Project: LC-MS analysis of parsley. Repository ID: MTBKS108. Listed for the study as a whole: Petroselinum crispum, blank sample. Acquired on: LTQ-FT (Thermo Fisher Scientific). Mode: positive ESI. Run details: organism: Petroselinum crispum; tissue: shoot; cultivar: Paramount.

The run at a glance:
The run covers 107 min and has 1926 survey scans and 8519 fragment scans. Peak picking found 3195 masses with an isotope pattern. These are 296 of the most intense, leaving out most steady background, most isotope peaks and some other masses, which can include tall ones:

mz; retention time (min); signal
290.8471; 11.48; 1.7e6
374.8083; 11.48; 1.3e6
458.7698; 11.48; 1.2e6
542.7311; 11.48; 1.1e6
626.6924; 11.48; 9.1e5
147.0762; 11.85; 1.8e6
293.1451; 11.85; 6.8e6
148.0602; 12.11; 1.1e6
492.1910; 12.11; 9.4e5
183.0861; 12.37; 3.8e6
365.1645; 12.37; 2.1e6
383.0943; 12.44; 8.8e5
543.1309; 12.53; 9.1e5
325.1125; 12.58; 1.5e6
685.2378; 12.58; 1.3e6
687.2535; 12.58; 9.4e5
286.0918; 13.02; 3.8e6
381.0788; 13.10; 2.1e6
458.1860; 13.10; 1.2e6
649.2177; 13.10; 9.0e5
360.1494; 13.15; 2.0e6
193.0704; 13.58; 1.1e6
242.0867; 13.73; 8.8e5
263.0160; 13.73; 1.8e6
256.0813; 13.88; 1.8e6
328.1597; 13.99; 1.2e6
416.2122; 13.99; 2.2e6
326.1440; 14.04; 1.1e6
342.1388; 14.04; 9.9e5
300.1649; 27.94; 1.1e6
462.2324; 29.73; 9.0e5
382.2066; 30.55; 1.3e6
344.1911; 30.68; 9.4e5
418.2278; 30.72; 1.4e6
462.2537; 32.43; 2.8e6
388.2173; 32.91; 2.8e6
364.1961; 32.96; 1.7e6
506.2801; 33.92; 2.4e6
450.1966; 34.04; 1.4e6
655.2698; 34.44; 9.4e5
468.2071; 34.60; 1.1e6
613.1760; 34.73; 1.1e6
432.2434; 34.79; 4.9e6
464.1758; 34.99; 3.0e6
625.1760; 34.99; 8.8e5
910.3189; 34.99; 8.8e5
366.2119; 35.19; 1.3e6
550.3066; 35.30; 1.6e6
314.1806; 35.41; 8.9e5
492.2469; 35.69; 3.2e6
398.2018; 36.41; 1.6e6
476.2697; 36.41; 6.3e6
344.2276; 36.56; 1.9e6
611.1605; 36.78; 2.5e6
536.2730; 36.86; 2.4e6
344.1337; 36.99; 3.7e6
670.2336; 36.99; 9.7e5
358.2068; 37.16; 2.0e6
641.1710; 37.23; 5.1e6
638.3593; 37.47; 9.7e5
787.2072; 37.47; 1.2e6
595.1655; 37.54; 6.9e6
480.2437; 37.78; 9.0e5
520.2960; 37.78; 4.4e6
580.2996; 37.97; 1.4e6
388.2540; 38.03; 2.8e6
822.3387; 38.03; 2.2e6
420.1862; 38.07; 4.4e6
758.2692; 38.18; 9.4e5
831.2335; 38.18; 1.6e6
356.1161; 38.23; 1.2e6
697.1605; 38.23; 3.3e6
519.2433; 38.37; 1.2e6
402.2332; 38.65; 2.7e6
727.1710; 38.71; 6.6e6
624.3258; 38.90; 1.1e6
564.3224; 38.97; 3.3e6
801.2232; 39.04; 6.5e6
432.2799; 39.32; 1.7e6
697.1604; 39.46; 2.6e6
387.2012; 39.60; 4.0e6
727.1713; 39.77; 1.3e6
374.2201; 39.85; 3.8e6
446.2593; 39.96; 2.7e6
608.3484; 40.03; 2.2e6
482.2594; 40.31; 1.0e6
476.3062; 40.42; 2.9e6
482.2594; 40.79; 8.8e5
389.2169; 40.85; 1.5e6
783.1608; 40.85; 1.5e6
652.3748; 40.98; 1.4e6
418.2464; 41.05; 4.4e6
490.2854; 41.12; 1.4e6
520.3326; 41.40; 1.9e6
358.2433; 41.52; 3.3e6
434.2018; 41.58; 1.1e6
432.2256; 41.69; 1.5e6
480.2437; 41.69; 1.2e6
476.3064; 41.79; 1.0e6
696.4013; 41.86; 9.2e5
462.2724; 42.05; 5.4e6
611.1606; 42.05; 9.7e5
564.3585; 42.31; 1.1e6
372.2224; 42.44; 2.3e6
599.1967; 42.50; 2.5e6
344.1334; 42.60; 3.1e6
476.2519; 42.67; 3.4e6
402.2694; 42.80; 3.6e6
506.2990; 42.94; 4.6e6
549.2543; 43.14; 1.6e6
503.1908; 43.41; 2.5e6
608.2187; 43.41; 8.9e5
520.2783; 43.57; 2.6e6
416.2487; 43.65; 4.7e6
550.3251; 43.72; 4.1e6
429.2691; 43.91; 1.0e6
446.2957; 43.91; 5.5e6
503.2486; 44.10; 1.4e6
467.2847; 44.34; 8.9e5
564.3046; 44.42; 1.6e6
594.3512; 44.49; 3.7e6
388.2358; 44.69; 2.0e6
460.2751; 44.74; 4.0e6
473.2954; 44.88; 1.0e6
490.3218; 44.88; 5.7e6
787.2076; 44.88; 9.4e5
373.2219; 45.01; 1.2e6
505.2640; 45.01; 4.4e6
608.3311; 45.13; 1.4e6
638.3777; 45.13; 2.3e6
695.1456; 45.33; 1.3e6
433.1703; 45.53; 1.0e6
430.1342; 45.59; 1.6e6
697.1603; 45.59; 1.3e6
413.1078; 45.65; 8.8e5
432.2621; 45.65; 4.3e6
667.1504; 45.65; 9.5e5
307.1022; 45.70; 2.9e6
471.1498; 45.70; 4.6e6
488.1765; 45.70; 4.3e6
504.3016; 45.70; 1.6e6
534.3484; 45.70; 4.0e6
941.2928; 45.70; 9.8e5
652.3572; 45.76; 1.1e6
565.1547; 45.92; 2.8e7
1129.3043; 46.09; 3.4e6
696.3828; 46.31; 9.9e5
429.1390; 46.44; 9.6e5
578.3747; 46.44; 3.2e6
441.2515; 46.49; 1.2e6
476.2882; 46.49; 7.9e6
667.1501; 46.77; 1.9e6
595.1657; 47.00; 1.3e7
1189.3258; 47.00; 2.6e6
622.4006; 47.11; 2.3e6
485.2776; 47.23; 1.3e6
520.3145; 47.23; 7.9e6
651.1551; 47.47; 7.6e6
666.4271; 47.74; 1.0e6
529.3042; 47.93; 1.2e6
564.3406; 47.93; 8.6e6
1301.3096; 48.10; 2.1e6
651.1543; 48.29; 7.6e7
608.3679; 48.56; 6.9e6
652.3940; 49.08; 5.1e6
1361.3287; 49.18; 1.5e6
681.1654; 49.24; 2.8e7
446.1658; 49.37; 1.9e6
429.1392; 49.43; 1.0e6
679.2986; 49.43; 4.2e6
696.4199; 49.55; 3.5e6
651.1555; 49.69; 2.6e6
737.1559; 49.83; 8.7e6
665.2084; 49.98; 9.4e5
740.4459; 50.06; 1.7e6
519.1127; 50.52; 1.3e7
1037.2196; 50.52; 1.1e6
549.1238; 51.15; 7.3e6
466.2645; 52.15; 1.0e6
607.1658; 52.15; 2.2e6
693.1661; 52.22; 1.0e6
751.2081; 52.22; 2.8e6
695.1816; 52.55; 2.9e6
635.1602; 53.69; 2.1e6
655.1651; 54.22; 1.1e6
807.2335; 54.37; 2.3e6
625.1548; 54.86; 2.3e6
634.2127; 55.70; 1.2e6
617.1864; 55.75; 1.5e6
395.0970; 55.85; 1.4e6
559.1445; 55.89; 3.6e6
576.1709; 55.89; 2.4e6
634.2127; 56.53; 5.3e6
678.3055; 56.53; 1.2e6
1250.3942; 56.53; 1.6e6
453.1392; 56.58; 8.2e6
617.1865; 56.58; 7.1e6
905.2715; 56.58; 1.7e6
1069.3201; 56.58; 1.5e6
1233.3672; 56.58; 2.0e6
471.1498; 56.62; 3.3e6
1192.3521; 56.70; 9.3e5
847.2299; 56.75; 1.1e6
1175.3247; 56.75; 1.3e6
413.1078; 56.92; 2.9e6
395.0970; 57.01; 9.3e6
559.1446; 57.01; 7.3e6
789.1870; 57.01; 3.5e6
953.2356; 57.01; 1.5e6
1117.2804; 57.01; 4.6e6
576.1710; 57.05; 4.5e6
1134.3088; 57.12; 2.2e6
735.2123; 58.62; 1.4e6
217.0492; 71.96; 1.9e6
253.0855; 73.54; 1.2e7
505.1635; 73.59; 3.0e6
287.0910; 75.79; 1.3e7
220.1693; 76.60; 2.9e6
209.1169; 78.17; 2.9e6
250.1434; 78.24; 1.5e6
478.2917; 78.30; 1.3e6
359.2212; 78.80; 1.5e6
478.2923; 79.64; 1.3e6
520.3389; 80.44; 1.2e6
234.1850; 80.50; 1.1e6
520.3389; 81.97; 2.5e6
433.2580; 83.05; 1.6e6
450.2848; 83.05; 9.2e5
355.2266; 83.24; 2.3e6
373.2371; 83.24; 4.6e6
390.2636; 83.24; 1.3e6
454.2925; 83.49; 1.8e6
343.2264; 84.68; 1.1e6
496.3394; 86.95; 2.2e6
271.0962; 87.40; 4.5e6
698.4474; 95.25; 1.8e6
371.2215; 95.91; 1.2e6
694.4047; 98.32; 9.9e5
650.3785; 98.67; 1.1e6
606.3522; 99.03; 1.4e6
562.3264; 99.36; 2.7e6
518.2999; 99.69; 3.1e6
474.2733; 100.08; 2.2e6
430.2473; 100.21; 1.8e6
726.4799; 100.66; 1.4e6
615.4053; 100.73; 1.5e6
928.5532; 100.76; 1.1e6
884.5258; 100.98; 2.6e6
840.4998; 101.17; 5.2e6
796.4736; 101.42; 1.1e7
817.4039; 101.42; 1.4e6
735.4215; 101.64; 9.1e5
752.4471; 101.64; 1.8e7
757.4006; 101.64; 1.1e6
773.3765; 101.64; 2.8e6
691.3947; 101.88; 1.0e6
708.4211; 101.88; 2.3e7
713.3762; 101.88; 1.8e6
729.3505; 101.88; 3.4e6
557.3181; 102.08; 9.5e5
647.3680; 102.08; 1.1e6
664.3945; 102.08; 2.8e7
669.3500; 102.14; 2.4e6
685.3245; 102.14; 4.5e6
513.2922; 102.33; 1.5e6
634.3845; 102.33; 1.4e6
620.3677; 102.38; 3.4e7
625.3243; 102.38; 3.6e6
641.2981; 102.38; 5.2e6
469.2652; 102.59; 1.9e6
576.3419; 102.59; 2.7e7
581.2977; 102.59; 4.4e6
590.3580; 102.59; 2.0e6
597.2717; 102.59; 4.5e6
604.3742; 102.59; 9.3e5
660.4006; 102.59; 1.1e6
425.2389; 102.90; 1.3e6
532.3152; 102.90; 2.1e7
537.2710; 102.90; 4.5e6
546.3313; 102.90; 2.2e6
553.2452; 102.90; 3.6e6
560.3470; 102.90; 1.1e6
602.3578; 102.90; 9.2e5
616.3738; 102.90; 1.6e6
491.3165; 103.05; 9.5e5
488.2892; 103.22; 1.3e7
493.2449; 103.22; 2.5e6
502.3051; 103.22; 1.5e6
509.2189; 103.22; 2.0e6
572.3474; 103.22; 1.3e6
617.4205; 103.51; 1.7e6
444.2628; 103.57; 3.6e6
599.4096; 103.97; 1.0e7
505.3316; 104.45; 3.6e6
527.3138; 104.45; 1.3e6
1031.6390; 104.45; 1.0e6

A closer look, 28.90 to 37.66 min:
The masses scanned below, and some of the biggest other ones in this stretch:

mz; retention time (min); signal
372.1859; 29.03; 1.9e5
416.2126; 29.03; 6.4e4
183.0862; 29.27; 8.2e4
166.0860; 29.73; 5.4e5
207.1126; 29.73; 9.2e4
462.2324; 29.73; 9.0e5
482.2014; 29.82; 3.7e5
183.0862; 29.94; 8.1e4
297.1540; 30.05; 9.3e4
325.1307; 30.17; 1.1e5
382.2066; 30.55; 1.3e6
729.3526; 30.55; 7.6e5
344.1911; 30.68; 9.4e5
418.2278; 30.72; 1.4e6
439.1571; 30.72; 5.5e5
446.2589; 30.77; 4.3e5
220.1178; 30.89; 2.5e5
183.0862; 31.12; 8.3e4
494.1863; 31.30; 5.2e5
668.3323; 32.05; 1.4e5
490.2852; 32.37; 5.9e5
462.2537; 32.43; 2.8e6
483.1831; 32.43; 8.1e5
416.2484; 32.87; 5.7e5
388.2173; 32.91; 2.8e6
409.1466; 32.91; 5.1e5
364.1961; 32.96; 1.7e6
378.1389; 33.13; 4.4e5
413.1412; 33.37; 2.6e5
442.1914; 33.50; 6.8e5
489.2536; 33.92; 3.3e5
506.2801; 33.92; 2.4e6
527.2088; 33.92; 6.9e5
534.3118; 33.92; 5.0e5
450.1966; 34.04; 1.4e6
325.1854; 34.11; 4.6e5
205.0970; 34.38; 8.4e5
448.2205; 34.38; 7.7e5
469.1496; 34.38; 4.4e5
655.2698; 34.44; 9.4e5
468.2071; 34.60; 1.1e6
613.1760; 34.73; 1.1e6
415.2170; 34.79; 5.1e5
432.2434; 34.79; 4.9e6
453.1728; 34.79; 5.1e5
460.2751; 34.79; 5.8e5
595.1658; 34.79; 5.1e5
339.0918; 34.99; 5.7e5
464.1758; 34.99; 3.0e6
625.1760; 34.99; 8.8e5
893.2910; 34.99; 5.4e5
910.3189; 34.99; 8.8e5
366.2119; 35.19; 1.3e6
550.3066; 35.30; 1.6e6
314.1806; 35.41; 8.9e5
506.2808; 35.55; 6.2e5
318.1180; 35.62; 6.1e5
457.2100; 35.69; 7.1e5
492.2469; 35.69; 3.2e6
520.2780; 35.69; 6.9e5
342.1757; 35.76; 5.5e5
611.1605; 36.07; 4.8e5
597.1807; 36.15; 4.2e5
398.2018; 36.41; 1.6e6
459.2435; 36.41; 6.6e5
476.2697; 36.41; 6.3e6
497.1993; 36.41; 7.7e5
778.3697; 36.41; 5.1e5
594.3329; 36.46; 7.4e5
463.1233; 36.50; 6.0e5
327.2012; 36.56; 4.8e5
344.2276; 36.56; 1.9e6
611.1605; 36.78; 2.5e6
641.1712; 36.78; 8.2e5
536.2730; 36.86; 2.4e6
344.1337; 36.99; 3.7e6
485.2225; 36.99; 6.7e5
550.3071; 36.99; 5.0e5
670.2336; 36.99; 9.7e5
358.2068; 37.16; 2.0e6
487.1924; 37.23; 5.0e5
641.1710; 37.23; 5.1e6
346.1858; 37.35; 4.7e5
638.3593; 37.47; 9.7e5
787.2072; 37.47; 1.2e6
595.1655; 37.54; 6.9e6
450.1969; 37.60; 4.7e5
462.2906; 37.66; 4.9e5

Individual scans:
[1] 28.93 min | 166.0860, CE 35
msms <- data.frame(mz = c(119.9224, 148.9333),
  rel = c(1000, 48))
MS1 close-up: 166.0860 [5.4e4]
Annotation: Tentative composition C9H12NO2+. A better scan would help confirm this. Some main peaks are unassigned, so the spectrum may be mixed.

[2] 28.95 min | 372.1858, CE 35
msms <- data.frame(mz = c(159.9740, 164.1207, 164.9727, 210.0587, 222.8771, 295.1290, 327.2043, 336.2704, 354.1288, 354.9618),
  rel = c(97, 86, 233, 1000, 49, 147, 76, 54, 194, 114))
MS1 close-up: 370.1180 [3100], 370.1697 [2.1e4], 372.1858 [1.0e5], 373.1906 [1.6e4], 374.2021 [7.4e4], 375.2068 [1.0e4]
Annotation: Tentative formulas, best first: C17H31N3O2PS+ 0.22.

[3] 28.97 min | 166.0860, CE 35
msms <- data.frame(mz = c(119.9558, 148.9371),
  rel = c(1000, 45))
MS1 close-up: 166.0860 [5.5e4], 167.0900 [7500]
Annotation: Tentative composition C9H12NO2+. Some main peaks are unassigned, so the spectrum may be mixed.

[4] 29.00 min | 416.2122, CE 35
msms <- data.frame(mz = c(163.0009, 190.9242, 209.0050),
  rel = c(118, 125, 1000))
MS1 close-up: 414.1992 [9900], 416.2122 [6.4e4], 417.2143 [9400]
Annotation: Tentative formulas, best first: C19H35N3O3PS+ 0.16.

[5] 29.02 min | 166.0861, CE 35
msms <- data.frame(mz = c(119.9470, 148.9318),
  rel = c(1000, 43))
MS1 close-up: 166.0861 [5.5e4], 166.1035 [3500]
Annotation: Tentative composition C9H12NO2+. Some main peaks are unassigned, so the spectrum may be mixed.

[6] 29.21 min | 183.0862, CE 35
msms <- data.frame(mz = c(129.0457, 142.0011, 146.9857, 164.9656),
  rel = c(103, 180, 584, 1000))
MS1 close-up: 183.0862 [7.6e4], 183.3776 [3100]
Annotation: Tentative composition C6H15O6+. Some main peaks are unassigned, so the spectrum may be mixed.

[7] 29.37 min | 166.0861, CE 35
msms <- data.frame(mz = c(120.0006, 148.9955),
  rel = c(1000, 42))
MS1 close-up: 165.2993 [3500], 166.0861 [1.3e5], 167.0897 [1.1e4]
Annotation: Tentative composition C9H12NO2+. Some main peaks are unassigned, so the spectrum may be mixed.

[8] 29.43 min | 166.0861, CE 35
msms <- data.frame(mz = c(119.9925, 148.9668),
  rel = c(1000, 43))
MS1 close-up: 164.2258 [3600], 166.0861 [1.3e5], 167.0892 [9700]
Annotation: Tentative composition C9H12NO2+. A better scan would help confirm this. Some main peaks are unassigned, so the spectrum may be mixed.

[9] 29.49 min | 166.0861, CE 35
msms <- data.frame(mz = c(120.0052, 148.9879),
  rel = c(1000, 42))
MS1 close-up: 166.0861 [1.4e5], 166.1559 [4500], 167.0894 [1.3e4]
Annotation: Tentative composition C9H12NO2+. A better scan would help confirm this. Some main peaks are unassigned, so the spectrum may be mixed.

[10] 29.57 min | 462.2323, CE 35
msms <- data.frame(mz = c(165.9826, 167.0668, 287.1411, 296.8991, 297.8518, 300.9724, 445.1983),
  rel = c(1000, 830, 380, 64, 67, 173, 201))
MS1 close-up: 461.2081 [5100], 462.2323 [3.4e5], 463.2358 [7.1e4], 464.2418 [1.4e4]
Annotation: Tentative formulas, best first: C17H42N3O5P2S+ 0.14.

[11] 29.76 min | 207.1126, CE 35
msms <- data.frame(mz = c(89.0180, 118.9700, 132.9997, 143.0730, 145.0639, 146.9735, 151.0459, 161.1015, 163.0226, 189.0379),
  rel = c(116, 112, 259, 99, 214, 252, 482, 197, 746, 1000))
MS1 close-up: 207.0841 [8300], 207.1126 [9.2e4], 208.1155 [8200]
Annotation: Tentative composition C11H15N2O2+. This ion alone may not settle the call. Some main peaks are unassigned, so the spectrum may be mixed.

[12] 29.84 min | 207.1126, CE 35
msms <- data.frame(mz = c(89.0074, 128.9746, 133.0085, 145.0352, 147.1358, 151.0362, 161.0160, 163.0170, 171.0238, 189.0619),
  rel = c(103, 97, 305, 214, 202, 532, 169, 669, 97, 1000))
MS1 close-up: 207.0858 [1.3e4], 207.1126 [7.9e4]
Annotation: Tentative composition C11H15N2O2+. This ion alone may not settle the call. Some main peaks are unassigned, so the spectrum may be mixed.

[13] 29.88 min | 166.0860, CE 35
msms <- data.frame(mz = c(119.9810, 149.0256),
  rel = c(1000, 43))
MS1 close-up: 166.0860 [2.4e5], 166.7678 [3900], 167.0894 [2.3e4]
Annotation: Tentative composition C9H12NO2+. A better scan would help confirm this. Some main peaks are unassigned, so the spectrum may be mixed.

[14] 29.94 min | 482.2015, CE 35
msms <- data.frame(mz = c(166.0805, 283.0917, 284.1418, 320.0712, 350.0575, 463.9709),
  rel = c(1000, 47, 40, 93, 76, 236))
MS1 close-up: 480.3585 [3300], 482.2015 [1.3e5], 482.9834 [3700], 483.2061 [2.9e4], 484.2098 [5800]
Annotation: Unassigned.

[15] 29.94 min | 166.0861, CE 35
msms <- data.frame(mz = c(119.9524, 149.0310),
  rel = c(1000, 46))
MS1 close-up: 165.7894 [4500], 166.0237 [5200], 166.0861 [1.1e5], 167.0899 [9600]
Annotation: Tentative composition C9H12NO2+. Some main peaks are unassigned, so the spectrum may be mixed.

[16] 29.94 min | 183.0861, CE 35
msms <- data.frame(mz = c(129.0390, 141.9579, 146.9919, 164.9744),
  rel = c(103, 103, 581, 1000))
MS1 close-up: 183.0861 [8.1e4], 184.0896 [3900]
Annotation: Tentative composition C6H15O6+. Some main peaks are unassigned, so the spectrum may be mixed.

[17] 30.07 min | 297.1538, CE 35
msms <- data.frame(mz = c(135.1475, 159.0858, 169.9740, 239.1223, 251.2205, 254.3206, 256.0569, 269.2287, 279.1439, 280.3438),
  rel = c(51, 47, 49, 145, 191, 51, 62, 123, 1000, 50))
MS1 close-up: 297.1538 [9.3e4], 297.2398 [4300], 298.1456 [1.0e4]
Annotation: Neutral losses: H2O to 279.1439. Tentative formulas, best first: C12H25O8+ 0.37.

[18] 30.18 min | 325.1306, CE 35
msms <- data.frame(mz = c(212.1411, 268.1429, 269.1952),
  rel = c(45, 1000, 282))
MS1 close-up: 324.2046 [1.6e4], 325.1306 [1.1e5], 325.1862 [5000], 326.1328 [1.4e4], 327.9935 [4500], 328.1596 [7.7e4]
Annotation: Tentative formulas, best first: C15H22N2O4P+ 0.50.

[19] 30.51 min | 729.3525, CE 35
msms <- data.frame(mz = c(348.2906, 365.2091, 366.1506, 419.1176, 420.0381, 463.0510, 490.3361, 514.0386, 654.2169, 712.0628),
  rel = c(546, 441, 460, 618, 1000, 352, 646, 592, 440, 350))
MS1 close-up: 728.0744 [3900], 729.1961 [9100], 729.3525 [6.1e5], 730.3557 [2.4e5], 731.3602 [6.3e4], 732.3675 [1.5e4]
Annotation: Tentative formulas, best first: C43H51F2N2O4S+ 0.12.

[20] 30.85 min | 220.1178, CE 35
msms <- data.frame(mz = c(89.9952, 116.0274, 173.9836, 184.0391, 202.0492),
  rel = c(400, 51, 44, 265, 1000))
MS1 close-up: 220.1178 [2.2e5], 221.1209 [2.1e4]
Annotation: Tentative composition C9H18NO5+. Some main peaks are unassigned, so the spectrum may be mixed.

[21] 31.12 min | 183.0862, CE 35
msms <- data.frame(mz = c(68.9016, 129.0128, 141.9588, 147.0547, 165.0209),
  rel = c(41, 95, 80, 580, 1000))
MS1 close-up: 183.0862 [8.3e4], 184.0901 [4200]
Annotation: Tentative composition C6H15O6+. Some main peaks are unassigned, so the spectrum may be mixed.

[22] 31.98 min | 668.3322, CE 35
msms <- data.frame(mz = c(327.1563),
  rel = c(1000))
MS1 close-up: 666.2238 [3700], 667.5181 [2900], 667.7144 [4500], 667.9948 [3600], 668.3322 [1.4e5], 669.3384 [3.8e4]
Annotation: Tentative formulas, best first: C37H48F2N3O4S+ 0.24.

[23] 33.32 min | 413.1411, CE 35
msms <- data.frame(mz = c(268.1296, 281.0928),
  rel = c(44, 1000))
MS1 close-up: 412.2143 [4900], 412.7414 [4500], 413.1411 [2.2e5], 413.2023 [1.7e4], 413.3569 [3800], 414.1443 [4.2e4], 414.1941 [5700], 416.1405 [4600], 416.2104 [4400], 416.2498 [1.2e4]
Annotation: Tentative composition C15H21N6O8+. A better scan would help confirm this.

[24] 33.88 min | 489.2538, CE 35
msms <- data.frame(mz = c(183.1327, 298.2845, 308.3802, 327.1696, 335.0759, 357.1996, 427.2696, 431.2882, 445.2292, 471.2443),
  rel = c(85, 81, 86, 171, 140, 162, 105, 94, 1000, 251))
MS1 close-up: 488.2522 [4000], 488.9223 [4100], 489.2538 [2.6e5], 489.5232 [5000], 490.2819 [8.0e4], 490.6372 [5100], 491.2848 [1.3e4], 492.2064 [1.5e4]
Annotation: Neutral losses: H2O to 471.2443. Tentative formulas, best first: C21H37N4O9+ 0.08.

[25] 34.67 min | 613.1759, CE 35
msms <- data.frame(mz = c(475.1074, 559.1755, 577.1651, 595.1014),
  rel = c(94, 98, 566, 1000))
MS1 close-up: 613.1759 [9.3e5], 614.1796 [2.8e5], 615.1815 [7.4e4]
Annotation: Tentative composition C27H33O16+. Some main peaks are unassigned, so the spectrum may be mixed.

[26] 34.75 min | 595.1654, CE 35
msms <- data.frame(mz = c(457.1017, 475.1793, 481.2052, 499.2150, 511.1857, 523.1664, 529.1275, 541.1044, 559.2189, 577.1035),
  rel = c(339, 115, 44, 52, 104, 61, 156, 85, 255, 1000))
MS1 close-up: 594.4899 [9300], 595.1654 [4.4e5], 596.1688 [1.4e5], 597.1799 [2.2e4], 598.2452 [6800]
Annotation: Tentative composition C27H31O15+. A better scan would help confirm this. Some main peaks are unassigned, so the spectrum may be mixed.

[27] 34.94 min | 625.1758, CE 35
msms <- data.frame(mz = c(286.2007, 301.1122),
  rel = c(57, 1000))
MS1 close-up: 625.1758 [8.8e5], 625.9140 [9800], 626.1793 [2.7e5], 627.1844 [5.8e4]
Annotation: Tentative composition C28H33O16+. Estimated probability 0.89.
Assigned peaks: 301.1122: C10H21O10+

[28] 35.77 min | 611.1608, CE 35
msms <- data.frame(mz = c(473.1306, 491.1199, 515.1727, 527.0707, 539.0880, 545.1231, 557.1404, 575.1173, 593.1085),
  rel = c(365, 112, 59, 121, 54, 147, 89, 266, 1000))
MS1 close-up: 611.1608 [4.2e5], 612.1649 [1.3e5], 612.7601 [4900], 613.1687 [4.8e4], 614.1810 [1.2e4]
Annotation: The ion is C27H31O16+. A better scan would help confirm this. Some main peaks are unassigned, so the spectrum may be mixed.

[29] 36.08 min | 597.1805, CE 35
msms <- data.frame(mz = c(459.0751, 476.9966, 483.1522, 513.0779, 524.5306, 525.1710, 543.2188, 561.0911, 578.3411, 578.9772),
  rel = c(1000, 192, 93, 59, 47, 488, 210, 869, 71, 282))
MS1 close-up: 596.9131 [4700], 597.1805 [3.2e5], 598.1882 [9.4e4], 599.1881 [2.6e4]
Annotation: Tentative composition C27H33O15+. A better scan would help confirm this. Some main peaks are unassigned, so the spectrum may be mixed.

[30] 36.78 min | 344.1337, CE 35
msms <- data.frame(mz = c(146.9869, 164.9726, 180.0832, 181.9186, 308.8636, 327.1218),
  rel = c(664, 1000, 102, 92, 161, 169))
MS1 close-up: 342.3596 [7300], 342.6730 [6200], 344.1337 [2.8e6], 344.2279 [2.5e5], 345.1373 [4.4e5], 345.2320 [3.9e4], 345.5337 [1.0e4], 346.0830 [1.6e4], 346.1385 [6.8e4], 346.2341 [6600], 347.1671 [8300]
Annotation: Tentative formulas, best first: C16H21ClF2N3O+ 0.50. If right, neutral C16H20ClF2N3O, [M+H]+.

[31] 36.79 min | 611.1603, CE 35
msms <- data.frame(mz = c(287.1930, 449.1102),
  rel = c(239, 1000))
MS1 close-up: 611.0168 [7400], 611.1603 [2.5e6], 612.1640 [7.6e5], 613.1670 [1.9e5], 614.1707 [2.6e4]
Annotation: Tentative composition C27H31O16+. A better scan would help confirm this.

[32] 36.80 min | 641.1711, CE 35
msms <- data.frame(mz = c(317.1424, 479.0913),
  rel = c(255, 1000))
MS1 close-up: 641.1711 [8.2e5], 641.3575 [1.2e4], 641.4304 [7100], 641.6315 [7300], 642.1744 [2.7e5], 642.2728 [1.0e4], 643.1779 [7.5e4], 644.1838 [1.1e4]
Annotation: Tentative composition C28H33O17+. A better scan would help confirm this. Some main peaks are unassigned, so the spectrum may be mixed.

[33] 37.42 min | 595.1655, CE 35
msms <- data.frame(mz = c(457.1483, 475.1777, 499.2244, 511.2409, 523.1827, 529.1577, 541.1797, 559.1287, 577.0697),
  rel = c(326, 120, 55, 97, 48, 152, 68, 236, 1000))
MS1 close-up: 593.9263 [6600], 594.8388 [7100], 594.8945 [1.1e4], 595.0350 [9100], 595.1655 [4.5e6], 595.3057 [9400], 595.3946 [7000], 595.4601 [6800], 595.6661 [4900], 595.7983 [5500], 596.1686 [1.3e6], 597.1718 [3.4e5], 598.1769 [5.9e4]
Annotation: Tentative composition C27H31O15+. Some main peaks are unassigned, so the spectrum may be mixed.

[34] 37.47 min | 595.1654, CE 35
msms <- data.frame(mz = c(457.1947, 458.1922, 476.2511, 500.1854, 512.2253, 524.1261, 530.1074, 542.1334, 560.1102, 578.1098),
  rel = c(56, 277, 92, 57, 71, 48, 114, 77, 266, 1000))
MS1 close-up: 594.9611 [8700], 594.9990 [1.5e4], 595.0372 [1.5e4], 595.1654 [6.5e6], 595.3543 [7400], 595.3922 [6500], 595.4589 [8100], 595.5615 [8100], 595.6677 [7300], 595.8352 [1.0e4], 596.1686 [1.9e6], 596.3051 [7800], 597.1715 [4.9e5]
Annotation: Tentative composition C27H31O15+. Some main peaks are unassigned, so the spectrum may be mixed.

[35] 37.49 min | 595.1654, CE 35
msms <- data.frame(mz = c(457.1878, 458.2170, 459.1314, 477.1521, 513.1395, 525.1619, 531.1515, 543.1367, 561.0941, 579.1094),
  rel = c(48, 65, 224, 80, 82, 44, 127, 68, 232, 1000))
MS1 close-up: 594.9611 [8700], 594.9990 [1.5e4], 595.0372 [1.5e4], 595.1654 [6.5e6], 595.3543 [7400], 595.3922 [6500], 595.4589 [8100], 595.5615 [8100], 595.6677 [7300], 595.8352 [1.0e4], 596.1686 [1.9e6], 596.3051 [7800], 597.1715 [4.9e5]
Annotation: Tentative composition C27H31O15+. A better scan would help confirm this. Some main peaks are unassigned, so the spectrum may be mixed.

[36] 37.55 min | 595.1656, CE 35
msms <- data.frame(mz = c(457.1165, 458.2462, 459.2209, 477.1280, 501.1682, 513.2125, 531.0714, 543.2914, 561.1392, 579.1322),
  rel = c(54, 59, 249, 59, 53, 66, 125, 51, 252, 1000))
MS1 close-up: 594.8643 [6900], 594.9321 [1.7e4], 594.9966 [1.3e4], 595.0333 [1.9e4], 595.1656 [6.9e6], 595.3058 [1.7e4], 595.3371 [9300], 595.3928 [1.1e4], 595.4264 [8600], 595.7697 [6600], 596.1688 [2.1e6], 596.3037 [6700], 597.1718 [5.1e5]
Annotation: Tentative composition C27H31O15+. Estimated probability 0.70. Class: Flavonoids. A better scan would help confirm this.
Assigned peaks: 579.1322: C26H27O15+ (CH4 lost)
Structure candidates for C27H31O15 [M]+, most likely first: 23% Cyanidin-3-O-rutinoside, CC1OC(OCC2OC(Oc3cc4c(O)cc(O)cc4[o+]c3-c3ccc(O)c(O)c3)C(O)C(O)C2O)C(O)C(O)C1O | 3% CC1OC(OC2C(O)C(CO)OC(Oc3cc4c(O)cc(O)cc4[o+]c3-c3ccc(O)c(O)c3)C2O)C(O)C(O)C1O | 74% other

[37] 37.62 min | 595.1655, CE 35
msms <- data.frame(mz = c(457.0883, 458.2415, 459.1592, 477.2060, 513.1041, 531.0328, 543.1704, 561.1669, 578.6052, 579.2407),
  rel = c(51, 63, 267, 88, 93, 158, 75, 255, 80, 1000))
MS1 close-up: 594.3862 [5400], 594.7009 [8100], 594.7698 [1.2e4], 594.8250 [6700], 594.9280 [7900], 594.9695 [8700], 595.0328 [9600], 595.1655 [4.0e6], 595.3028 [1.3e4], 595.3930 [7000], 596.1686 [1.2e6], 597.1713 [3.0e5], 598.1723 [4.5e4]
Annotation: Tentative composition C27H31O15+. A better scan would help confirm this. Some main peaks are unassigned, so the spectrum may be mixed.

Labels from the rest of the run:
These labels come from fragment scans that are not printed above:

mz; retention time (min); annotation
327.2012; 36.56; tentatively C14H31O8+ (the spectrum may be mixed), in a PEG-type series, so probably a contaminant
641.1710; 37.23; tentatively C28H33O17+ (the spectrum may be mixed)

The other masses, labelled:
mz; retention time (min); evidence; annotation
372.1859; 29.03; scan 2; not assigned
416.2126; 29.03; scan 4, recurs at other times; not assigned (perhaps background, or a peak's tail)
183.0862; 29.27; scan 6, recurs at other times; tentatively C6H15O6+ (the spectrum may be mixed) (perhaps background, or a peak's tail)
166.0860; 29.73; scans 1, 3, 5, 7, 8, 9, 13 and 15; tentatively C9H12NO2+ (the spectrum may be mixed)
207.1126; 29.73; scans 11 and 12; tentatively C11H15N2O2+ (the spectrum may be mixed)
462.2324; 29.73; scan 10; not assigned
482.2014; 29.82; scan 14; not assigned
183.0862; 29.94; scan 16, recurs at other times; tentatively C6H15O6+ (the spectrum may be mixed) (perhaps background, or a peak's tail)
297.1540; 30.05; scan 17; not assigned
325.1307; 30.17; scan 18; not assigned
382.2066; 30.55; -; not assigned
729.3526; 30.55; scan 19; not assigned
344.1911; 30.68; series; probably an ethoxylated polymer, one of a series with steps of C2H4O
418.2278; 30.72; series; probably an ethoxylated polymer, one of a series with steps of C2H4O
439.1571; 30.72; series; probably an ethoxylated polymer, one of a series with steps of C2H4O
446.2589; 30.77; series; probably an ethoxylated polymer, one of a series with steps of C2H4O
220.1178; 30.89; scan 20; tentatively C9H18NO5+ (the spectrum may be mixed)
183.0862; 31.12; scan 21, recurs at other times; tentatively C6H15O6+ (the spectrum may be mixed) (perhaps background, or a peak's tail)
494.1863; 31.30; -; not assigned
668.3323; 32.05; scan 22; not assigned
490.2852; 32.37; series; probably an ethoxylated polymer, one of a series with steps of C2H4O
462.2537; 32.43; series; probably an ethoxylated polymer, one of a series with steps of C2H4O
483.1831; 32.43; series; probably an ethoxylated polymer, one of a series with steps of C2H4O
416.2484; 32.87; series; probably an ethoxylated polymer, one of a series with steps of C2H4O
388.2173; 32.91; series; probably an ethoxylated polymer, one of a series with steps of C2H4O
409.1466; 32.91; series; probably an ethoxylated polymer, one of a series with steps of C2H4O
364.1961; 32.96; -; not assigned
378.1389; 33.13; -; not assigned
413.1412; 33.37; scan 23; tentatively C15H21N6O8+
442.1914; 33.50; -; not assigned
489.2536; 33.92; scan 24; not assigned
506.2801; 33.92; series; probably an ethoxylated polymer, one of a series with steps of C2H4O
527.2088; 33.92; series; probably an ethoxylated polymer, one of a series with steps of C2H4O
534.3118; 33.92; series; probably an ethoxylated polymer, one of a series with steps of C2H4O
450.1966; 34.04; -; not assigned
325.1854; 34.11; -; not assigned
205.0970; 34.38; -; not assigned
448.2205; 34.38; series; probably an ethoxylated polymer, one of a series with steps of C2H4O
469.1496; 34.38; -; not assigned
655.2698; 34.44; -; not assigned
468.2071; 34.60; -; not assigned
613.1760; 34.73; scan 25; tentatively C27H33O16+ (the spectrum may be mixed)
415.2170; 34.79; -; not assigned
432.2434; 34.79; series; probably an ethoxylated polymer, one of a series with steps of C2H4O
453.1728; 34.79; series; probably an ethoxylated polymer, one of a series with steps of C2H4O
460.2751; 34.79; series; probably an ethoxylated polymer, one of a series with steps of C2H4O
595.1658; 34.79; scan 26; tentatively C27H31O15+ (the spectrum may be mixed)
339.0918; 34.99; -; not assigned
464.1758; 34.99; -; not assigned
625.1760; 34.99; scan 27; tentatively C28H33O16+
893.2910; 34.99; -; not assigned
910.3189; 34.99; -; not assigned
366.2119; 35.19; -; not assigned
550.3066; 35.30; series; probably an ethoxylated polymer, one of a series with steps of C2H4O
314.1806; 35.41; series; probably an ethoxylated polymer, one of a series with steps of C2H4O
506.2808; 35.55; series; probably an ethoxylated polymer, one of a series with steps of C2H4O
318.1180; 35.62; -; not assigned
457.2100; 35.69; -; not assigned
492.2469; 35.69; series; probably an ethoxylated polymer, one of a series with steps of C2H4O
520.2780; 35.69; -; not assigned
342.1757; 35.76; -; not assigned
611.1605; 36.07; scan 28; probably C27H31O16+ (the spectrum may be mixed)
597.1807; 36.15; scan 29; tentatively C27H33O15+ (the spectrum may be mixed)
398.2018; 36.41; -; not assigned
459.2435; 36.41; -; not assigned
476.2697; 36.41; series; probably an ethoxylated polymer, one of a series with steps of C2H4O
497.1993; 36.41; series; probably an ethoxylated polymer, one of a series with steps of C2H4O
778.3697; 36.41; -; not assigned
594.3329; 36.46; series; probably an ethoxylated polymer, one of a series with steps of C2H4O
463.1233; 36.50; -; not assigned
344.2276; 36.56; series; probably an ethoxylated polymer, one of a series with steps of C2H4O
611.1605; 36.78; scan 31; tentatively C27H31O16+
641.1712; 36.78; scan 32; tentatively C28H33O17+ (the spectrum may be mixed)
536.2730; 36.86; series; probably an ethoxylated polymer, one of a series with steps of C2H4O
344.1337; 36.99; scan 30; not assigned
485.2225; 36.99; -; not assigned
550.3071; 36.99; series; probably an ethoxylated polymer, one of a series with steps of C2H4O
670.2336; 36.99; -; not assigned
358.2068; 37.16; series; probably an ethoxylated polymer, one of a series with steps of C2H4O
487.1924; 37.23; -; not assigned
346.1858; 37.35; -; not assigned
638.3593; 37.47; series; probably an ethoxylated polymer, one of a series with steps of C2H4O
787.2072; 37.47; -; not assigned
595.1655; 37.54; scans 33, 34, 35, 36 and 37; tentatively C27H31O15+ (the spectrum may be mixed)
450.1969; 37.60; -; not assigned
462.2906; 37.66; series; probably an ethoxylated polymer, one of a series with steps of C2H4O